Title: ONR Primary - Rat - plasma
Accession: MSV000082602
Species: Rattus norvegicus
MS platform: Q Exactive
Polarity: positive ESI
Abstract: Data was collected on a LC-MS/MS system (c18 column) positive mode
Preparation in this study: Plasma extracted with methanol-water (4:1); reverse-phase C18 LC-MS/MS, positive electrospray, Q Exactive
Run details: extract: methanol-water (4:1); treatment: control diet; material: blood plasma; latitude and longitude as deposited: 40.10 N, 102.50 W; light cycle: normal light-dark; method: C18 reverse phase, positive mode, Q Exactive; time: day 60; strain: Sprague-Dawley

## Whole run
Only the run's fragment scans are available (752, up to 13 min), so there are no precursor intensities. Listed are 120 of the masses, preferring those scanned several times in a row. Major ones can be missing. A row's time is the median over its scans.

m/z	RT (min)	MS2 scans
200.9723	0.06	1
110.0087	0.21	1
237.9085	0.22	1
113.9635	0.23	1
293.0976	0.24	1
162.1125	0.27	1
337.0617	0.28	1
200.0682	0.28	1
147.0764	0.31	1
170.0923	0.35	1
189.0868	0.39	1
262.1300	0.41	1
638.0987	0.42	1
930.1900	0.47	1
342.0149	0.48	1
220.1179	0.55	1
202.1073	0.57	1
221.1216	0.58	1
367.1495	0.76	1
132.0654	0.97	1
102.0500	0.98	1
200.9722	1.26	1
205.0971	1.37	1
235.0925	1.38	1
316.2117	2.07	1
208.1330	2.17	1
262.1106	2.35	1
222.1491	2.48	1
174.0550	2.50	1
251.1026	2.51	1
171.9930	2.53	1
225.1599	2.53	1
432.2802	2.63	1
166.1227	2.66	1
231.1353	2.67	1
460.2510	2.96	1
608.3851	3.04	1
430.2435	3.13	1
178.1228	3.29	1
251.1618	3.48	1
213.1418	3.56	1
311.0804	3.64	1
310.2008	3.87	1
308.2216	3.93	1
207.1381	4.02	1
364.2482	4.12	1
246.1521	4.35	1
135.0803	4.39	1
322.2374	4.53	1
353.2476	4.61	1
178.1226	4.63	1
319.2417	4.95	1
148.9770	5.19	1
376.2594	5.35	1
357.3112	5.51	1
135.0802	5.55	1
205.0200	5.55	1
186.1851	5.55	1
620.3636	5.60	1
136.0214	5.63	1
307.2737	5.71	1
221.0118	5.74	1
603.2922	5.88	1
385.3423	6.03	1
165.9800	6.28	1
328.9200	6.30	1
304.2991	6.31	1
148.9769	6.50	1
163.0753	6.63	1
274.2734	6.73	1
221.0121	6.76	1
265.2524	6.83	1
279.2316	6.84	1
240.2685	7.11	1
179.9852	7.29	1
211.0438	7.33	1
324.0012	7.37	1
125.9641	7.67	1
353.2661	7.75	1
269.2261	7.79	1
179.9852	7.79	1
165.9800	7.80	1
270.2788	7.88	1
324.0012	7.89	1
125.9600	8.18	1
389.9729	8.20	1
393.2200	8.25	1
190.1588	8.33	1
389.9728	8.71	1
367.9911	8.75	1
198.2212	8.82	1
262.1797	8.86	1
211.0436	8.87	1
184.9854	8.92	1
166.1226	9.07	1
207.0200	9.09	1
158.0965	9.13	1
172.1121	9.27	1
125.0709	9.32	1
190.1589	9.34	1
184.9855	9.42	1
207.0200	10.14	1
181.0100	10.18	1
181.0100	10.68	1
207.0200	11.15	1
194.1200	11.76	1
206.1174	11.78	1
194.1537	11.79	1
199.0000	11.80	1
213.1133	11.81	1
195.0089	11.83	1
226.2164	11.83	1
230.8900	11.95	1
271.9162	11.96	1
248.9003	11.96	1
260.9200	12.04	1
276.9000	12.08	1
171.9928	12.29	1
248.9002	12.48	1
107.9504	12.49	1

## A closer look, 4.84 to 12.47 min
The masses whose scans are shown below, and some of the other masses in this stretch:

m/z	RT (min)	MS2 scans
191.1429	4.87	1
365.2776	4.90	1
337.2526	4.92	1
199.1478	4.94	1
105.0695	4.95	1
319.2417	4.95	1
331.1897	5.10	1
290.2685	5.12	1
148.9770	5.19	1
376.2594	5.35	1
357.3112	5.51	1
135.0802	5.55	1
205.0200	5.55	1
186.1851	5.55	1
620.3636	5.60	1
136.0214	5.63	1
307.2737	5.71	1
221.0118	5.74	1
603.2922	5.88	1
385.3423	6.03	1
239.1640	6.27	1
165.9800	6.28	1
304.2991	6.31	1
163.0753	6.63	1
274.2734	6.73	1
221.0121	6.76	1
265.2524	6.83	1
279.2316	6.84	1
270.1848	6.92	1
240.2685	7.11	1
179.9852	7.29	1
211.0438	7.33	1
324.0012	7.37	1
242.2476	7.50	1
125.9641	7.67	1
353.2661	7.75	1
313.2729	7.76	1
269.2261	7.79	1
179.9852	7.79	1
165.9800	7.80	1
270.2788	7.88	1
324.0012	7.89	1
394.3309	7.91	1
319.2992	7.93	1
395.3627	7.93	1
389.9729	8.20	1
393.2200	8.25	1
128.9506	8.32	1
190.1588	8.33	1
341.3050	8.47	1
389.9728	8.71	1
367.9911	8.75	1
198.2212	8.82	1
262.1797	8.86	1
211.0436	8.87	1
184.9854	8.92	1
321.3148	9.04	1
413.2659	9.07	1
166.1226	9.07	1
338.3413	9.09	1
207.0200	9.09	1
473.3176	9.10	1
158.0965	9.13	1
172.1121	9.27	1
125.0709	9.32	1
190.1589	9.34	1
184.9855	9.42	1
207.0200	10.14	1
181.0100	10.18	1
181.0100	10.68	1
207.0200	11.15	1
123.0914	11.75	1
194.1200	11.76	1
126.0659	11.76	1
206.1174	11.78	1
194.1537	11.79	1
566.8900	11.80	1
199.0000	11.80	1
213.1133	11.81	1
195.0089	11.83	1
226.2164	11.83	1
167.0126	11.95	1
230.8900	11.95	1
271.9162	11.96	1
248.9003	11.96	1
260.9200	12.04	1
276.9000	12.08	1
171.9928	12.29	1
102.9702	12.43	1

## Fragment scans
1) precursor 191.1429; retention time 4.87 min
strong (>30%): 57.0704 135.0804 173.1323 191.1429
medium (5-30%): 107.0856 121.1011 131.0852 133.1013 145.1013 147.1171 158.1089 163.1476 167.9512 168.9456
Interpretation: The ion is C13H19O+. (p = 1.00).
Fragment ions: 57.0704 = C4H9+; 107.0856 = C8H11+ (C5H8O lost); 121.1011 = C9H13+ (C4H6O lost); 131.0852 = C10H11+ (C3H8O lost); 133.1013 = C10H13+ (C3H6O lost); 135.0804 = C9H11O+ (C4H8 lost); 145.1013 = C11H13+ (C2H6O lost); 147.1171 = C11H15+ (C2H4O lost); 158.1089 = C12H14+•; 163.1476 = C12H19+ (CO lost); 173.1323 = C13H17+ (H2O lost); 191.1429 = C13H19O+ precursor

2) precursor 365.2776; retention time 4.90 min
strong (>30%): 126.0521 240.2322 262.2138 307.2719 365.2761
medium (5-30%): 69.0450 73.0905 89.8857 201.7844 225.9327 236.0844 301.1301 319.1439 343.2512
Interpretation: [M+Na]+ of C19H38N2O3: Lauramidopropyl betaine, CCCCCCCCCCCC(=O)NCCC[N+](C)(C)CC(=O)[O-], or an isomer much like it. (p = 0.91).
Fragment ions: 69.0450 = C3H5N2+; 126.0521 = C4H9NNaO2+; 240.2322 = C15H30NO+; 262.2138 = C15H29NNaO+; 307.2719 = C17H36N2NaO+ (C2H2O2 lost); 365.2761 = C19H38N2NaO3+ precursor

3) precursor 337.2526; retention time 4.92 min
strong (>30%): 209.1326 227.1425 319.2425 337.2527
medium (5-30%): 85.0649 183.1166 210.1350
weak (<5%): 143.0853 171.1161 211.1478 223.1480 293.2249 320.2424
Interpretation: Best ion formula, uncertain: C24H33O+. (p = 0.84).
Fragment ions: 85.0649 = C5H9O+; 143.0853 = C11H11+; 171.1161 = C13H15+; 183.1166 = C14H15+; 209.1326 = C16H17+; 211.1478 = C16H19+; 223.1480 = C17H19+; 227.1425 = C16H19O+; 319.2425 = C24H31+ (H2O lost); 337.2527 = C24H33O+ precursor

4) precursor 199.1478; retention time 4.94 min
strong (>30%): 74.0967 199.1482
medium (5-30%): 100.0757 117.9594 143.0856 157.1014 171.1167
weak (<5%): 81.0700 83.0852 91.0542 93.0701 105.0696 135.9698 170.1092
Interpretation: Best ion formula, uncertain: C15H19+.

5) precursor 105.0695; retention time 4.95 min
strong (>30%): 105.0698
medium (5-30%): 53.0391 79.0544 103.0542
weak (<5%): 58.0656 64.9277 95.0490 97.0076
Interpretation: The ion is C8H9+. (p = 1.00).
Fragment ions: 53.0391 = C4H5+ (C4H4 lost); 79.0544 = C6H7+ (C2H2 lost); 105.0698 = C8H9+ precursor

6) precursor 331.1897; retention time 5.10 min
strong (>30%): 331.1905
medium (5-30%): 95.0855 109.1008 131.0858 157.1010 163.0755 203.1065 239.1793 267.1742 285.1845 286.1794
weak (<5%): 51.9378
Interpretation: The ion is C20H27O4+. (p = 0.99).
Ranked candidates for C20H26O4 [M+H]+: 0.14 CC1=C2C=C3CCC4C(C)(C(=O)O)CCCC4(C)C3CC2OC1=O (in silico); 0.07 CC(C(=O)O)c1ccc2c(c1)CCC1C(C)(C(=O)O)CCCC21C; 0.79 something else
Fragment ions: 95.0855 = C7H11+; 109.1008 = C8H13+; 131.0858 = C10H11+; 157.1010 = C12H13+; 163.0755 = C10H11O2+; 203.1065 = C13H15O2+; 239.1793 = C18H23+ (C2H4O4 lost); 267.1742 = C19H23O+ (CH2O2 + H2O lost); 285.1845 = C19H25O2+ (CH2O2 lost); 331.1905 = C20H27O4+ precursor

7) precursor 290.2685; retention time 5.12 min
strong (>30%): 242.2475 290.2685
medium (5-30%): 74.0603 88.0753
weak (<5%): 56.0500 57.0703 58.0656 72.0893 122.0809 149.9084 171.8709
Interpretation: Likely formula C16H35NO3 ([M+H]+, ion C16H36NO3+). (p = 0.87).
Ranked candidates for C16H35NO3 [M+H]+: 0.49 N,N-bis(2-hydroxyethyl)dodecan-1-amine oxide, CCCCCCCCCCCC[N+]([O-])(CCO)CCO; 0.51 something else
Fragment ions: 56.0500 = C3H6N+; 57.0703 = C4H9+; 58.0656 = C3H8N+; 74.0603 = C3H8NO+; 88.0753 = C4H10NO+; 122.0809 = C4H12NO3+; 242.2475 = C15H32NO+ (CH4O2 lost); 290.2685 = C16H36NO3+ precursor

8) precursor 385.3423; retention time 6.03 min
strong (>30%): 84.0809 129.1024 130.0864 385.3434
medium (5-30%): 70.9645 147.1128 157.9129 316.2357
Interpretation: [M+H]+ of C22H44N2O3; probably Lys-C16:0, CCCCCCCCCCCCCCCC(=O)NC(CCCCN)C(=O)O or a near isomer. (p = 0.76).
Fragment ions: 84.0809 = C5H10N+; 129.1024 = C6H13N2O+; 130.0864 = C6H12NO2+; 147.1128 = C6H15N2O2+; 385.3434 = C22H45N2O3+ precursor

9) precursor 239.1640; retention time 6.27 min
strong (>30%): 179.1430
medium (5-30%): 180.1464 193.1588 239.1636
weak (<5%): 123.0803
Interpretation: Tentatively 3,4-Dimethyl-5-pentyl-2-furanpropanoic acid, CCCCCc1oc(CCC(=O)O)c(C)c1C or a related isomer (C14H22O3, [M+H]+). (p = 0.56).
Ranked candidates for C14H22O3 [M+H]+: 0.43 3,4-Dimethyl-5-pentyl-2-furanpropanoic acid, CCCCCc1oc(CCC(=O)O)c(C)c1C; 0.57 something else
Fragment ions: 123.0803 = C8H11O+; 179.1430 = C12H19O+ (C2H4O2 lost); 193.1588 = C13H21O+ (CH2O2 lost); 239.1636 = C14H23O3+ precursor

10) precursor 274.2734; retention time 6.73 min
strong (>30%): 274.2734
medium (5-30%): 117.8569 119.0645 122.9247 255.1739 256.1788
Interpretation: Best ion formula, uncertain: C16H36NO2+.

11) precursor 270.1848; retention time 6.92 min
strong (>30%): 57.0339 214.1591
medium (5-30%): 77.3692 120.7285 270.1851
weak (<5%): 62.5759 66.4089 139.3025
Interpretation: Likely formula C18H23NO ([M+H]+, ion C18H24NO+). (p = 0.81).
Fragment ions: 57.0339 = C3H5O+; 214.1591 = C15H20N+ (C3H4O lost); 270.1851 = C18H24NO+ precursor

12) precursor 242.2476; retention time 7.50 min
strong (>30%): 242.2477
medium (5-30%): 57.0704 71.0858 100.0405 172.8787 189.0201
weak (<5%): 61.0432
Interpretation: The ion is C15H32NO+.

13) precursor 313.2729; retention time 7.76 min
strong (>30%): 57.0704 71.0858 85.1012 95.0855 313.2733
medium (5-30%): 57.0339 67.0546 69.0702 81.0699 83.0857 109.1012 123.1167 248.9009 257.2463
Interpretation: The ion is C19H37O3+. (p = 1.00).
Fragment ions: 57.0339 = C3H5O+; 57.0704 = C4H9+; 67.0546 = C5H7+; 69.0702 = C5H9+; 71.0858 = C5H11+; 81.0699 = C6H9+; 83.0857 = C6H11+; 85.1012 = C6H13+; 95.0855 = C7H11+; 109.1012 = C8H13+; 123.1167 = C9H15+; 313.2733 = C19H37O3+ precursor

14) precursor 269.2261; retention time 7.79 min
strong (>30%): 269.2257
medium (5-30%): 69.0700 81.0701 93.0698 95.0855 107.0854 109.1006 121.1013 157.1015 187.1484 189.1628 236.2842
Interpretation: The ion is C20H29+. (p = 0.99).
Ranked candidates for C20H32O2 [M+H-2H2O]+: 0.13 13-Epi-2-oxo-kolavelool, C=CC(C)(O)CCC1(C)C(C)CCC2(C)C(C)=CC(=O)CC21; 0.04 2-Ketoepimanool, C=CC(C)(O)CCC1C(=C)CCC2C(C)(C)CC(=O)CC12C; 0.83 something else
Fragment ions: 69.0700 = C5H9+; 81.0701 = C6H9+; 93.0698 = C7H9+; 95.0855 = C7H11+; 107.0854 = C8H11+; 109.1006 = C8H13+; 121.1013 = C9H13+; 157.1015 = C12H13+; 187.1484 = C14H19+ (C6H10 lost); 269.2257 = C20H29+ precursor

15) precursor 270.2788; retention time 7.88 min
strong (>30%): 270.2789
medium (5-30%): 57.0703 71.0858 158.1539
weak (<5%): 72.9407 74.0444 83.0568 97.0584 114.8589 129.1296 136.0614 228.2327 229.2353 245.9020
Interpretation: Likely formula C17H35NO ([M+H]+, ion C17H36NO+). (p = 0.95).
Ranked candidates for C17H35NO [M+H]+: 0.28 N,N-bis(2-ethylhexyl)formamide, CCCCC(CC)CN(C=O)CC(CC)CCCC; 0.06 N,N-dioctylformamide, CCCCCCCCN(C=O)CCCCCCCC; 0.04 N-octylnonanamide, CCCCCCCCNC(=O)CCCCCCCC; 0.62 something else
Fragment ions: 57.0703 = C4H9+; 71.0858 = C5H11+; 158.1539 = C9H20NO+; 228.2327 = C14H30NO+ (C3H6 lost); 270.2789 = C17H36NO+ precursor

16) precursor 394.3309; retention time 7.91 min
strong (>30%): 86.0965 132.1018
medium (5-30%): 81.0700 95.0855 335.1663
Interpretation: Lipid FA 18:2 amide of leucine (C24H43NO3, [M+H]+), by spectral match. The chain is known only by its carbons and double bonds.
Fragment ions: 81.0700 = C6H9+; 86.0965 = C5H12N+; 95.0855 = C7H11+; 132.1018 = C6H14NO2+

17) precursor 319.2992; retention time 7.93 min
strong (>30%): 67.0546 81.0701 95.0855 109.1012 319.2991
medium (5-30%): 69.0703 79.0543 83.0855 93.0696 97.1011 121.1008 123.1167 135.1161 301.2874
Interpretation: The ion is C22H39O+. (p = 1.00).
Fragment ions: 67.0546 = C5H7+; 69.0703 = C5H9+; 79.0543 = C6H7+; 81.0701 = C6H9+; 83.0855 = C6H11+; 93.0696 = C7H9+; 95.0855 = C7H11+; 97.1011 = C7H13+; 109.1012 = C8H13+; 121.1008 = C9H13+; 123.1167 = C9H15+; 135.1161 = C10H15+; 319.2991 = C22H39O+ precursor

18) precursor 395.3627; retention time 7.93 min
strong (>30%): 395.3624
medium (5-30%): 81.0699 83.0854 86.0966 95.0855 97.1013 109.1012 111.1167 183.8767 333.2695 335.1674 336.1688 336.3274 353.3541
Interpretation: Best ion formula, uncertain: C24H47N2O2+. (p = 0.74).
Fragment ions: 81.0699 = C6H9+; 83.0854 = C6H11+; 86.0966 = C5H12N+; 95.0855 = C7H11+; 97.1013 = C7H13+; 109.1012 = C8H13+; 111.1167 = C8H15+; 336.3274 = C22H42NO+ (C2H5NO lost); 395.3624 = C24H47N2O2+ precursor

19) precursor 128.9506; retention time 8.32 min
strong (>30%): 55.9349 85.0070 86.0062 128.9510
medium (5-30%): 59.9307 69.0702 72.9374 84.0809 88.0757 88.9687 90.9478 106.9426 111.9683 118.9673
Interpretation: Reads as inorganic or metal-containing ion. A better scan would help confirm this. (p = 0.78)

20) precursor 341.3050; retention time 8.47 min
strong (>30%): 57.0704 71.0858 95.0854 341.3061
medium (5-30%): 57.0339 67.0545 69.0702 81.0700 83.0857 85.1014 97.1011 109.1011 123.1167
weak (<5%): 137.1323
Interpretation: The ion is C21H41O3+. (p = 1.00).
Fragment ions: 57.0339 = C3H5O+; 57.0704 = C4H9+; 67.0545 = C5H7+; 69.0702 = C5H9+; 71.0858 = C5H11+; 81.0700 = C6H9+; 83.0857 = C6H11+; 85.1014 = C6H13+; 95.0854 = C7H11+; 97.1011 = C7H13+; 109.1011 = C8H13+; 123.1167 = C9H15+; 137.1323 = C10H17+; 341.3061 = C21H41O3+ precursor

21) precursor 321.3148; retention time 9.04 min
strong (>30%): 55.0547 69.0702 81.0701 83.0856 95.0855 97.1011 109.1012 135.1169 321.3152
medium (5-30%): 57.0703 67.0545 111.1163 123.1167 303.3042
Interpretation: The ion is C22H41O+. (p = 1.00).
Fragment ions: 55.0547 = C4H7+; 57.0703 = C4H9+; 67.0545 = C5H7+; 69.0702 = C5H9+; 81.0701 = C6H9+; 83.0856 = C6H11+; 95.0855 = C7H11+; 97.1011 = C7H13+; 109.1012 = C8H13+; 111.1163 = C8H15+; 123.1167 = C9H15+; 135.1169 = C10H15+; 303.3042 = C22H39+ (H2O lost); 321.3152 = C22H41O+ precursor

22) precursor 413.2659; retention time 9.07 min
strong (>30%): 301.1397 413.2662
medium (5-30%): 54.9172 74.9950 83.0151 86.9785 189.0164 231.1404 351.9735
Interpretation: Tentatively Dioctyl Phthalate, CCCCCCCCOC(=O)c1ccccc1C(=O)OCCCCCCCC or a related isomer (C24H38O4, [M+Na]+).

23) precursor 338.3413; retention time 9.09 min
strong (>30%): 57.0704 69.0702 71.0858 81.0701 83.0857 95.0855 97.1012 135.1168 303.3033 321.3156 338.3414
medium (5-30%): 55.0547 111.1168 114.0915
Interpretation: Likely formula C22H43NO ([M+H]+, ion C22H44NO+). (p = 0.95).
Fragment ions: 55.0547 = C4H7+; 57.0704 = C4H9+; 69.0702 = C5H9+; 71.0858 = C5H11+; 81.0701 = C6H9+; 83.0857 = C6H11+; 95.0855 = C7H11+; 97.1012 = C7H13+; 111.1168 = C8H15+; 114.0915 = C6H12NO+; 135.1168 = C10H15+; 321.3156 = C22H41O+ (NH3 lost); 338.3414 = C22H44NO+ precursor

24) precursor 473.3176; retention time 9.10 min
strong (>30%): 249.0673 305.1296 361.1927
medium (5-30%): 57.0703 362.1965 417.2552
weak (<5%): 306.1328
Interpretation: Likely formula C29H45O3P ([M+H]+, ion C29H46O3P+). (p = 0.94). Class: Benzene and substituted derivatives.
Ranked candidates for C29H45O3P [M+H]+: 0.25 CC(C)(C)c1ccc(OP(C)(=O)Oc2ccc(C(C)(C)C)cc2C(C)(C)C)c(C(C)(C)C)c1; 0.14 bis(2,4-ditert-butylphenyl) methyl phosphite, COP(Oc1ccc(C(C)(C)C)cc1C(C)(C)C)Oc1ccc(C(C)(C)C)cc1C(C)(C)C; 0.11 Cc1cc(C(C)(C)C)c(OP(O)Oc2ccc(C(C)(C)C)cc2C(C)(C)C)c(C(C)(C)C)c1; 0.50 something else
Fragment ions: 57.0703 = C4H9+; 249.0673 = C13H14O3P+; 305.1296 = C17H22O3P+; 361.1927 = C21H30O3P+; 417.2552 = C25H38O3P+ (C4H8 lost)

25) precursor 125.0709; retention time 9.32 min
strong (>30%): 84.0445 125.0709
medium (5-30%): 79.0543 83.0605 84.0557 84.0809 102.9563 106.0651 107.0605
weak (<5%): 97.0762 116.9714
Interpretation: The ion is C6H9N2O+. (p = 1.00).
Fragment ions: 83.0605 = C4H7N2+ (C2H2O lost); 84.0445 = C4H6NO+ (C2H3N lost); 97.0762 = C5H9N2+ (CO lost); 107.0605 = C6H7N2+ (H2O lost); 125.0709 = C6H9N2O+ precursor

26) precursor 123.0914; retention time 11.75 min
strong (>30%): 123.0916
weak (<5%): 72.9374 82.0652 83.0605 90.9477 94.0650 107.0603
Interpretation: The ion is C7H11N2+. (p = 1.00).
Fragment ions: 82.0652 = C5H8N+ (C2H3N lost); 83.0605 = C4H7N2+ (C3H4 lost); 94.0650 = C6H8N+ (CH3N lost); 107.0603 = C6H7N2+ (CH4 lost); 123.0916 = C7H11N2+ precursor

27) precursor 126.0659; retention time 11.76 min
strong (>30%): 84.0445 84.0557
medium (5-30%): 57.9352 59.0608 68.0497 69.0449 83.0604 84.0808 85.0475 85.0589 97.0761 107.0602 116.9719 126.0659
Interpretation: Likely formula C5H7N3O ([M+H]+, ion C5H8N3O+). (p = 0.93).
Ranked candidates for C5H7N3O [M+H]+: 0.42 2-amino-4-hydroxy-6-methylpyrimidine, Cc1cc(O)nc(N)n1; 0.58 something else
Fragment ions: 59.0608 = C2H7N2+ (C3HNO lost); 68.0497 = C4H6N+ (CH2N2O lost); 69.0449 = C3H5N2+ (C2H3NO lost); 83.0604 = C4H7N2+ (HNCO lost); 84.0445 = C4H6NO+ (CH2N2 lost); 84.0557 = C3H6N3+ (C2H2O lost); 126.0659 = C5H8N3O+ precursor

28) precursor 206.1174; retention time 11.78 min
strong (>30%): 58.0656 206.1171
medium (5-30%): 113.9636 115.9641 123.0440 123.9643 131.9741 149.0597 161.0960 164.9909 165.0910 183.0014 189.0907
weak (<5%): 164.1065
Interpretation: The ion is C12H16NO2+. (p = 0.99).
Fragment ions: 58.0656 = C3H8N+; 123.0440 = C7H7O2+ (C5H9N lost); 149.0597 = C9H9O2+ (C3H7N lost); 161.0960 = C11H13O+ (CH3NO lost); 164.1065 = C10H14NO+ (C2H2O lost); 165.0910 = C10H13O2+ (C2H3N lost); 189.0907 = C12H13O2+ (NH3 lost); 206.1171 = C12H16NO2+ precursor

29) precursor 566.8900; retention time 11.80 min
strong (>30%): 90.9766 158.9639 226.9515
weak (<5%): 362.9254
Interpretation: Reads as salt cluster ion. (p = 0.80)

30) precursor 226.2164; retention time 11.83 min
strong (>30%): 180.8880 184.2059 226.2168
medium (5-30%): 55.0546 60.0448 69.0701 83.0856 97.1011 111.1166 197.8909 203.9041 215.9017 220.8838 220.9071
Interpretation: Likely formula C14H27NO ([M+H]+, ion C14H28NO+). (p = 0.71).
Fragment ions: 55.0546 = C4H7+; 60.0448 = C2H6NO+; 69.0701 = C5H9+; 83.0856 = C6H11+; 97.1011 = C7H13+; 111.1166 = C8H15+; 184.2059 = C12H26N+ (C2H2O lost); 226.2168 = C14H28NO+ precursor

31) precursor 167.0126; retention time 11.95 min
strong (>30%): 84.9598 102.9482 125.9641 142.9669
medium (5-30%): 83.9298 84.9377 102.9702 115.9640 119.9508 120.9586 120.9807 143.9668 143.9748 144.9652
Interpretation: Reads as inorganic or metal-containing ion. (p = 0.80)

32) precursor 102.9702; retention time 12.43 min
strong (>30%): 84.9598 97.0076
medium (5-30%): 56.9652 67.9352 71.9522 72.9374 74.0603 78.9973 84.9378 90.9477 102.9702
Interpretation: Reads as inorganic or metal-containing ion. (p = 0.80)

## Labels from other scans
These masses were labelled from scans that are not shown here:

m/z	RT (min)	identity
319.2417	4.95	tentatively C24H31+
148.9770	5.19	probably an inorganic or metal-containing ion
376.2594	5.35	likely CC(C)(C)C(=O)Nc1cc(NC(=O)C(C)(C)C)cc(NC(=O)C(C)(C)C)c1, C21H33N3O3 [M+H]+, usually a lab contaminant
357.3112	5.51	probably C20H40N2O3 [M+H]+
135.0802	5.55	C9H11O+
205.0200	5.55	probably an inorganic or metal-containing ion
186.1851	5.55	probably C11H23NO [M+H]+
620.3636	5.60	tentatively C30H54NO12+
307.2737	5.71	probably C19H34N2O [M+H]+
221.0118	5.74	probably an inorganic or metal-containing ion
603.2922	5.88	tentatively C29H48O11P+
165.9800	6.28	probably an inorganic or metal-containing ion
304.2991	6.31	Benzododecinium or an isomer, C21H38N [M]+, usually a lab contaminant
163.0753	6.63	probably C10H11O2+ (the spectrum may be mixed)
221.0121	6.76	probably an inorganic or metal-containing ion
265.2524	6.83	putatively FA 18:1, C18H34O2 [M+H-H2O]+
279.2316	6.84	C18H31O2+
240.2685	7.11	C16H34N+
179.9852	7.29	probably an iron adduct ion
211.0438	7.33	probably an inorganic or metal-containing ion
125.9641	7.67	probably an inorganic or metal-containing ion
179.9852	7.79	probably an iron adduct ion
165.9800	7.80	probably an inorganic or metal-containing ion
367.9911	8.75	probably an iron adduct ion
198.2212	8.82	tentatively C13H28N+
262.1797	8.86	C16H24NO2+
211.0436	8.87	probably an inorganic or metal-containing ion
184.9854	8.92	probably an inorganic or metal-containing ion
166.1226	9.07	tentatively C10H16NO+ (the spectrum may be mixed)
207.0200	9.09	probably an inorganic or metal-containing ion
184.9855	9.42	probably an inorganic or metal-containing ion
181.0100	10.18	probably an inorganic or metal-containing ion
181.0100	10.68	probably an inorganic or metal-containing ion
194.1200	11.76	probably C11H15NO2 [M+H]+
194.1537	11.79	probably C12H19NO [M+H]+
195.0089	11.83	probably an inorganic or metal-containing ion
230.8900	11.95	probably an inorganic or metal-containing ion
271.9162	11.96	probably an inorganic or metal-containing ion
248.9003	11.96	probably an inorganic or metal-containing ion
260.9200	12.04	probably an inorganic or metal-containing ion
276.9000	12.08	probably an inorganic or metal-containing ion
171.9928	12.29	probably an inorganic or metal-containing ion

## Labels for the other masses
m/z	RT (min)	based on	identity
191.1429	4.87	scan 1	C13H19O+
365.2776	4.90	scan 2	Lauramidopropyl betaine or an isomer, C19H38N2O3 [M+Na]+, usually a lab contaminant
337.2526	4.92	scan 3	tentatively C24H33O+
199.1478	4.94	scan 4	tentatively C15H19+
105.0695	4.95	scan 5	C8H9+
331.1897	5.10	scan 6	C20H27O4+
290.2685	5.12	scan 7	probably C16H35NO3 [M+H]+
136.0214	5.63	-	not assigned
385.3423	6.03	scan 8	likely Lys-C16:0 or an isomer, C22H44N2O3 [M+H]+
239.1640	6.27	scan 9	tentatively 3,4-Dimethyl-5-pentyl-2-furanpropanoic acid or an isomer, C14H22O3 [M+H]+
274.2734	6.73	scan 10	tentatively C16H36NO2+
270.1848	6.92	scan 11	probably C18H23NO [M+H]+
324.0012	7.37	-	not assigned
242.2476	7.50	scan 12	probably C15H32NO+
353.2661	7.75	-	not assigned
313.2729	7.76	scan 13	C19H37O3+
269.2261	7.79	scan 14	C20H29+
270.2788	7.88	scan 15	probably C17H35NO [M+H]+
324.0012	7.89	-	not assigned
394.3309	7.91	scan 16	putatively FA 18:2 amide of leucine, C24H43NO3 [M+H]+
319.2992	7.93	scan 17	C22H39O+
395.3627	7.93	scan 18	tentatively C24H47N2O2+
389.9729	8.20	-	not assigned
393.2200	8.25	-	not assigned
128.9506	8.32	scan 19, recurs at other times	probably an inorganic or metal-containing ion (perhaps background, or a peak's tail)
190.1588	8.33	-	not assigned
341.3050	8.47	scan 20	C21H41O3+
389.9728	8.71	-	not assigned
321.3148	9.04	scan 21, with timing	probably [M+H-NH3]+ of the molecule that gives 338.3413 (C22H43NO)
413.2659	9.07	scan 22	tentatively Dioctyl Phthalate or an isomer, C24H38O4 [M+Na]+, usually a lab contaminant
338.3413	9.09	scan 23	probably C22H43NO [M+H]+
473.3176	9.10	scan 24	probably C29H45O3P [M+H]+
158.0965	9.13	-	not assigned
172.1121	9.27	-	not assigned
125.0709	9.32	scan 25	C6H9N2O+
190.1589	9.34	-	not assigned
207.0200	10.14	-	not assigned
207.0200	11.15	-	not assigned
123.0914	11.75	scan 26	C7H11N2+
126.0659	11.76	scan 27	probably C5H7N3O [M+H]+
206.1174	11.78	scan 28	C12H16NO2+
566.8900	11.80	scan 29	probably a salt cluster ion
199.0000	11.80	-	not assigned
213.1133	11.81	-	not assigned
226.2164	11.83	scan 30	probably C14H27NO [M+H]+
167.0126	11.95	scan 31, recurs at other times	probably an inorganic or metal-containing ion (perhaps background, or a peak's tail)
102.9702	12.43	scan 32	probably an inorganic or metal-containing ion

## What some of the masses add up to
- At 9.09 min, 2 masses probably come from one molecule, C22H43NO: 338.3413 [M+H]+ and 321.3148 [M+H-NH3]+.